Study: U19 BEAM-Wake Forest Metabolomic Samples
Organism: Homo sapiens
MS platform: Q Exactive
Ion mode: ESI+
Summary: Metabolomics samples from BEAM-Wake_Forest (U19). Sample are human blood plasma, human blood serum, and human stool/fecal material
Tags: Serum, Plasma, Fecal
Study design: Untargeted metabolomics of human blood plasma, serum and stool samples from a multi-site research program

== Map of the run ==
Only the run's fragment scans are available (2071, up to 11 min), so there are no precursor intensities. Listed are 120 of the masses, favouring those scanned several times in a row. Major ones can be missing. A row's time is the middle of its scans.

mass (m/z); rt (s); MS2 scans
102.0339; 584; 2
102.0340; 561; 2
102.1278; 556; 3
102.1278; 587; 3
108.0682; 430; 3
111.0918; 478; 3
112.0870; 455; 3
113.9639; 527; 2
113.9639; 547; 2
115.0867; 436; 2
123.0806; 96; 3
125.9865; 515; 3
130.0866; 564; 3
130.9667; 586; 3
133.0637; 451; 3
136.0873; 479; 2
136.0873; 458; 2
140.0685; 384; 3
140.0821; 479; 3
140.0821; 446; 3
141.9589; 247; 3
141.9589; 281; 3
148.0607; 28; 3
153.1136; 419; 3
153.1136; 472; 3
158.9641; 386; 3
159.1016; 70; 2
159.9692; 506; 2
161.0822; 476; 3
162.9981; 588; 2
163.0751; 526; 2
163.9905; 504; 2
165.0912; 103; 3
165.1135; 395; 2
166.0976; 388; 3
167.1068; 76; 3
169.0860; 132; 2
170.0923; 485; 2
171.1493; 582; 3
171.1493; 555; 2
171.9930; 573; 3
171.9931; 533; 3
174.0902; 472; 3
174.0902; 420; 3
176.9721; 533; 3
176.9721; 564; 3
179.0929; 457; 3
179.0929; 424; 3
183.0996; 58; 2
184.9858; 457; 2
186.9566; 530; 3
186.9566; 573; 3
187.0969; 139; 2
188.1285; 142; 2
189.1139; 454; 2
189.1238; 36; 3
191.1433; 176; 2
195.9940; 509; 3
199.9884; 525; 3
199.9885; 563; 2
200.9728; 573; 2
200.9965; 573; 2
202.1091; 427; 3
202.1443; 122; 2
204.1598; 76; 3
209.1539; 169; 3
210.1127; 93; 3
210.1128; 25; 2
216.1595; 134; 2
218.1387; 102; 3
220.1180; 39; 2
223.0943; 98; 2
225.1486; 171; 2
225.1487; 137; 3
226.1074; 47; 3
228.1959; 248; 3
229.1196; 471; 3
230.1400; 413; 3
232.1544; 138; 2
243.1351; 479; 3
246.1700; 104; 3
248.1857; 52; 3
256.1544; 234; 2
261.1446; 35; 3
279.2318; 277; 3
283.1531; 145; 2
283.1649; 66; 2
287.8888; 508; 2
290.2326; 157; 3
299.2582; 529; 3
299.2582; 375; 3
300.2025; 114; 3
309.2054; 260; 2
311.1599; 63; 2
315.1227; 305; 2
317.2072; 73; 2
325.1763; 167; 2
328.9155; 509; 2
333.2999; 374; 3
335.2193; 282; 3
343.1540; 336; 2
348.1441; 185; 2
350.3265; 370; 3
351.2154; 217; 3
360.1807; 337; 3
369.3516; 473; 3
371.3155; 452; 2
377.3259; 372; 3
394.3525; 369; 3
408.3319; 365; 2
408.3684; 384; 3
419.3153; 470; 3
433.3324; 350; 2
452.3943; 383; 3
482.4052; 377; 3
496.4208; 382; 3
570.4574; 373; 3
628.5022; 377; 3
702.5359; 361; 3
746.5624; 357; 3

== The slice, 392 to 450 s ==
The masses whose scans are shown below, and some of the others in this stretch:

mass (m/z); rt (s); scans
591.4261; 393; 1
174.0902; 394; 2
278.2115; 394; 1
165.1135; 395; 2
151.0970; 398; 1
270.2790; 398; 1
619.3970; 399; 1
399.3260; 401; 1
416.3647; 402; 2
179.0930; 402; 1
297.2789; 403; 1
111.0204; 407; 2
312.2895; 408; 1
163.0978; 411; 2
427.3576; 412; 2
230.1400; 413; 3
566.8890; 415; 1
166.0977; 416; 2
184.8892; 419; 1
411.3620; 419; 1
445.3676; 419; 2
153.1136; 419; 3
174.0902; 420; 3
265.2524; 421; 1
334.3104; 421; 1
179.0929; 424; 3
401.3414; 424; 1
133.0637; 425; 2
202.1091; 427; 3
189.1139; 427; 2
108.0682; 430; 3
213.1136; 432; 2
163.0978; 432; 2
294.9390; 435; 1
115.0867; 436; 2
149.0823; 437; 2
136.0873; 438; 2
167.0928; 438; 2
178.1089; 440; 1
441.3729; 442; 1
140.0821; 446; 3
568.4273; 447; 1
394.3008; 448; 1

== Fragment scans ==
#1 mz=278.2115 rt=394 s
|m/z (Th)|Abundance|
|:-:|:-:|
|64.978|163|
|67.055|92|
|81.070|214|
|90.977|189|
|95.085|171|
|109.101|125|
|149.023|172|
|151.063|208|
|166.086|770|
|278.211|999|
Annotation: Tentatively 2-Ethylhexyl 4-(dimethylamino)benzoate, CCCCC(CC)COC(=O)c1ccc(N(C)C)cc1 (C17H27NO2, [M+H]+).
Fragment ions: 67.055: C5H7+; 81.070: C6H9+; 95.085: C7H11+; 109.101: C8H13+; 151.063: C8H9NO2+•; 166.086: C9H12NO2+; 278.211: C17H28NO2+ (precursor)
Possible structures for C17H27NO2 [M+H]+ (probability): 0.58 2-Ethylhexyl 4-(dimethylamino)benzoate, CCCCC(CC)COC(=O)c1ccc(N(C)C)cc1; 0.04 4-(2-ethylhexyl)-4-azatricyclo[5.2.1.02,6]decane-3,5-dione, CCCCC(CC)CN1C(=O)C2C3CCC(C3)C2C1=O; 0.03 4-octyl-4-azatricyclo[5.2.1.02,6]decane-3,5-dione, CCCCCCCCN1C(=O)C2C3CCC(C3)C2C1=O; 0.35 none of these

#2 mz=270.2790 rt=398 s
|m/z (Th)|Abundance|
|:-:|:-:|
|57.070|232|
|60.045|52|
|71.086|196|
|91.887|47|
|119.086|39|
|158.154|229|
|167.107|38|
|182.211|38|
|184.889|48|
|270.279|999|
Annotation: Likely formula C17H35NO ([M+H]+, ion C17H36NO+). A better scan would help confirm this.
Fragment ions: 57.070: C4H9+; 60.045: C2H6NO+; 71.086: C5H11+; 158.154: C9H20NO+; 270.279: C17H36NO+ (precursor)
Possible structures for C17H35NO [M+H]+ (probability): 0.12 N-octylnonanamide, CCCCCCCCNC(=O)CCCCCCCC; 0.11 N,N-bis(2-ethylhexyl)formamide, CCCCC(CC)CN(C=O)CC(CC)CCCC; 0.04 N,N-dioctylformamide, CCCCCCCCN(C=O)CCCCCCCC; 0.03 7-methyl-N-octyloctanamide, CCCCCCCCNC(=O)CCCCCC(C)C; 0.70 none of these

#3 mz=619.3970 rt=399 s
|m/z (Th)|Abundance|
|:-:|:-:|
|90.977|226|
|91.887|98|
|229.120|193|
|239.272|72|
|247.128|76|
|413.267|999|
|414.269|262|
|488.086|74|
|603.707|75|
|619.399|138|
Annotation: Likely formula C37H56O6 ([M+Na]+, ion C37H56NaO6+). This ion alone may not settle the call.
Fragment ions: 229.120: C13H18NaO2+; 413.267: C24H38NaO4+; 619.399: C37H56NaO6+ (precursor)

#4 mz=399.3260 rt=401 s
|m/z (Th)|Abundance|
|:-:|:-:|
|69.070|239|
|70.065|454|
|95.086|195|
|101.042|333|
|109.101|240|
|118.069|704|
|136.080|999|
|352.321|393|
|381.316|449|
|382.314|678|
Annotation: Mass differences fit H2O to 381.316. Small ions: 109.101 C8H13+, 95.086 C7H11+, 70.065 C4H8N+, 69.070 C5H9+. Possible markers: 70.065 (proline immonium). Formula: undetermined. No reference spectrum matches.

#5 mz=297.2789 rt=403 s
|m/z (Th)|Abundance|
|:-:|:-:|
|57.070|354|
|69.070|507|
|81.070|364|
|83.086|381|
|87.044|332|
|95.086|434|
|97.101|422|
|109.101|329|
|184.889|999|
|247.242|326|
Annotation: Ion formula C19H37O2+; adduct and structure open. Likely class: Fatty Acyls.
Fragment ions: 57.070: C4H9+; 69.070: C5H9+; 81.070: C6H9+; 83.086: C6H11+; 87.044: C4H7O2+; 95.086: C7H11+; 97.101: C7H13+; 109.101: C8H13+; 247.242: C18H31+

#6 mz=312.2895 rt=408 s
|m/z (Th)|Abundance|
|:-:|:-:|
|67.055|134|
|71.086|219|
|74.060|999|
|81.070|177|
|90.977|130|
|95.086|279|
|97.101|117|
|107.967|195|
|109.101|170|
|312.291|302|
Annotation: Ion formula C19H38NO2+; adduct and structure open.
Fragment ions: 67.055: C5H7+; 71.086: C5H11+; 74.060: C3H8NO+; 81.070: C6H9+; 95.086: C7H11+; 97.101: C7H13+; 109.101: C8H13+; 312.291: C19H38NO2+ (precursor)

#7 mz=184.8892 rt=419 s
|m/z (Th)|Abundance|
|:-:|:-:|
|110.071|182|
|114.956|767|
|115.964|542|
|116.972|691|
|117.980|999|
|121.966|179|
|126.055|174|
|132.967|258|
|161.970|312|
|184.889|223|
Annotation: Reads as inorganic or metal-containing ion.

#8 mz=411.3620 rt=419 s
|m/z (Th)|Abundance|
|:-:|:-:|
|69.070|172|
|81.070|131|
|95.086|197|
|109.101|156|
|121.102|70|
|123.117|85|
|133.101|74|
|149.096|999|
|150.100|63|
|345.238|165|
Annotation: Ion formula C29H47O+; adduct and structure open.
Fragment ions: 69.070: C5H9+; 81.070: C6H9+; 95.086: C7H11+; 109.101: C8H13+; 121.102: C9H13+; 123.117: C9H15+; 133.101: C10H13+; 149.096: C10H13O+

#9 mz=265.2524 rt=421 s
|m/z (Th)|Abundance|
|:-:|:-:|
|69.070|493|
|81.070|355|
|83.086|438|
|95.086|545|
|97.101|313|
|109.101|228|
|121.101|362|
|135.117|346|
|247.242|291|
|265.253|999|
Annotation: Ion formula C18H33O+; adduct and structure open. Likely class: Fatty Acyls.
Fragment ions: 69.070: C5H9+; 81.070: C6H9+; 83.086: C6H11+; 95.086: C7H11+; 97.101: C7H13+; 109.101: C8H13+; 121.101: C9H13+; 135.117: C10H15+; 247.242: C18H31+ loss of H2O; 265.253: C18H33O+ (precursor)

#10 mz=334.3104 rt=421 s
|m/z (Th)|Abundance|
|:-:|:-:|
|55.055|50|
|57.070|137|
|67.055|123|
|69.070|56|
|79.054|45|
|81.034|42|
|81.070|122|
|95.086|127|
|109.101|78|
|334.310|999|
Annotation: Ion formula C22H40NO+; adduct and structure open. Likely class: Fatty Acyls.
Fragment ions: 55.055: C4H7+; 57.070: C4H9+; 67.055: C5H7+; 69.070: C5H9+; 79.054: C6H7+; 81.034: C5H5O+; 81.070: C6H9+; 95.086: C7H11+; 109.101: C8H13+; 334.310: C22H40NO+ (precursor)

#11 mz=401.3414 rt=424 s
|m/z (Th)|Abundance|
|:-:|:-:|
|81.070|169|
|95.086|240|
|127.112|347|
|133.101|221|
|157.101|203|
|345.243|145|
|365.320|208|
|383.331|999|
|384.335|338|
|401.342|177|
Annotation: Likely formula C27H44O2 ([M+H]+, ion C27H45O2+). Likely class: Steroids and steroid derivatives.
Fragment ions: 81.070: C6H9+; 95.086: C7H11+; 127.112: C8H15O+; 133.101: C10H13+; 157.101: C12H13+; 365.320: C27H41+ loss of 2 H2O; 383.331: C27H43O+ loss of H2O; 401.342: C27H45O2+ (precursor)

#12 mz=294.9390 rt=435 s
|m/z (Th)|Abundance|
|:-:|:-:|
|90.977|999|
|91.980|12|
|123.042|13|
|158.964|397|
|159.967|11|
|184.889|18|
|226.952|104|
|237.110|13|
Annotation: Reads as salt cluster ion.

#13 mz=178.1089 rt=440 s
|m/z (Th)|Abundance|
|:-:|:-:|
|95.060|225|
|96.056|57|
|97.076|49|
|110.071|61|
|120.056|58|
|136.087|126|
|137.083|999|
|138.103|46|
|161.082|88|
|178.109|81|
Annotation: Ion formula C8H12N5+; adduct and structure open.
Fragment ions: 95.060: C5H7N2+ loss of C3H5N3; 96.056: C4H6N3+ loss of C4H6N2; 97.076: C5H9N2+ loss of C3H3N3; 110.071: C5H8N3+ loss of C3H4N2; 120.056: C6H6N3+ loss of C2H6N2; 136.087: C7H10N3+ loss of CH2N2; 137.083: C6H9N4+ loss of C2H3N; 138.103: C7H12N3+ loss of CN2; 161.082: C8H9N4+ loss of NH3; 178.109: C8H12N5+ (precursor)

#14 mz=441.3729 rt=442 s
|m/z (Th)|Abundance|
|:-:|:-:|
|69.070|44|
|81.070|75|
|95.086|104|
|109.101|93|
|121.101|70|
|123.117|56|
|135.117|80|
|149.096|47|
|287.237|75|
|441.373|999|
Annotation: C30H48O2, [M+H]+: 11-oxo-alpha-amyrin or an isomer (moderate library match). CC1CCC2(C)CCC3(C)C(=CC(=O)C4C5(C)CCC(O)C(C)(C)C5CCC43C)C2C1C.
Fragment ions: 69.070: C5H9+; 81.070: C6H9+; 95.086: C7H11+; 109.101: C8H13+; 121.101: C9H13+; 123.117: C9H15+; 135.117: C10H15+; 149.096: C10H13O+; 287.237: C20H31O+; 441.373: C30H49O2+ (precursor)

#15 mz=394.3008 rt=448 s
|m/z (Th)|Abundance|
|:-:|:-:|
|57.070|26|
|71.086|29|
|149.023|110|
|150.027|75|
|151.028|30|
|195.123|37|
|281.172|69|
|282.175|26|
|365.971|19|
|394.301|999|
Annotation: Tentative composition C22H42NaO4+. What was isolated is the M+1 isotope of that ion.

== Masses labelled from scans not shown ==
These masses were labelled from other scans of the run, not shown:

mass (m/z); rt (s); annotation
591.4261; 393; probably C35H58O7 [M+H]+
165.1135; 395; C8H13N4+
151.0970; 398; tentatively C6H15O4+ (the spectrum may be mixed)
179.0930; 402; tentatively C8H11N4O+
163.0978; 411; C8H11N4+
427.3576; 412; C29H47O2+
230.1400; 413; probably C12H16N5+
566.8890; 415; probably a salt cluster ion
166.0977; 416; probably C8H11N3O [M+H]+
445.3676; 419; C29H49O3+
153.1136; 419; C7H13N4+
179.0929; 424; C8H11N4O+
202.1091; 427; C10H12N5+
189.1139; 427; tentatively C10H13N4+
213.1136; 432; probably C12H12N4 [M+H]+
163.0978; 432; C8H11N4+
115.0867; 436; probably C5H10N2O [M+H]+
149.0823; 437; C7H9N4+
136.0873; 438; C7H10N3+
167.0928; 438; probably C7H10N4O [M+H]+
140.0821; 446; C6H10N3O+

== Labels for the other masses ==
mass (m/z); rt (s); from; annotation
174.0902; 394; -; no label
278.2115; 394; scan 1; tentatively 2-Ethylhexyl 4-(dimethylamino)benzoate, C17H27NO2 [M+H]+
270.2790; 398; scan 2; probably C17H35NO [M+H]+
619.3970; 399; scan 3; probably C37H56O6 [M+Na]+
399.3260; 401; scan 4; no label
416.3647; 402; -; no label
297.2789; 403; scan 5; C19H37O2+
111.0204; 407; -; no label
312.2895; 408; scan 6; C19H38NO2+
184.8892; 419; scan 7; probably an inorganic or metal-containing ion
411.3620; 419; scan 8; C29H47O+
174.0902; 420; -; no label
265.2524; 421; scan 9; C18H33O+
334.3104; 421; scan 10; C22H40NO+
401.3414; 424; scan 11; probably C27H44O2 [M+H]+
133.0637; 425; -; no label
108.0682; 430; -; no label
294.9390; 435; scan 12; probably a salt cluster ion
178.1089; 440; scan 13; C8H12N5+
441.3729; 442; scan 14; tentatively 11-oxo-alpha-amyrin or an isomer, C30H48O2 [M+H]+
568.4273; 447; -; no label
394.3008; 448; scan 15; perhaps an isotope peak of C22H42NaO4+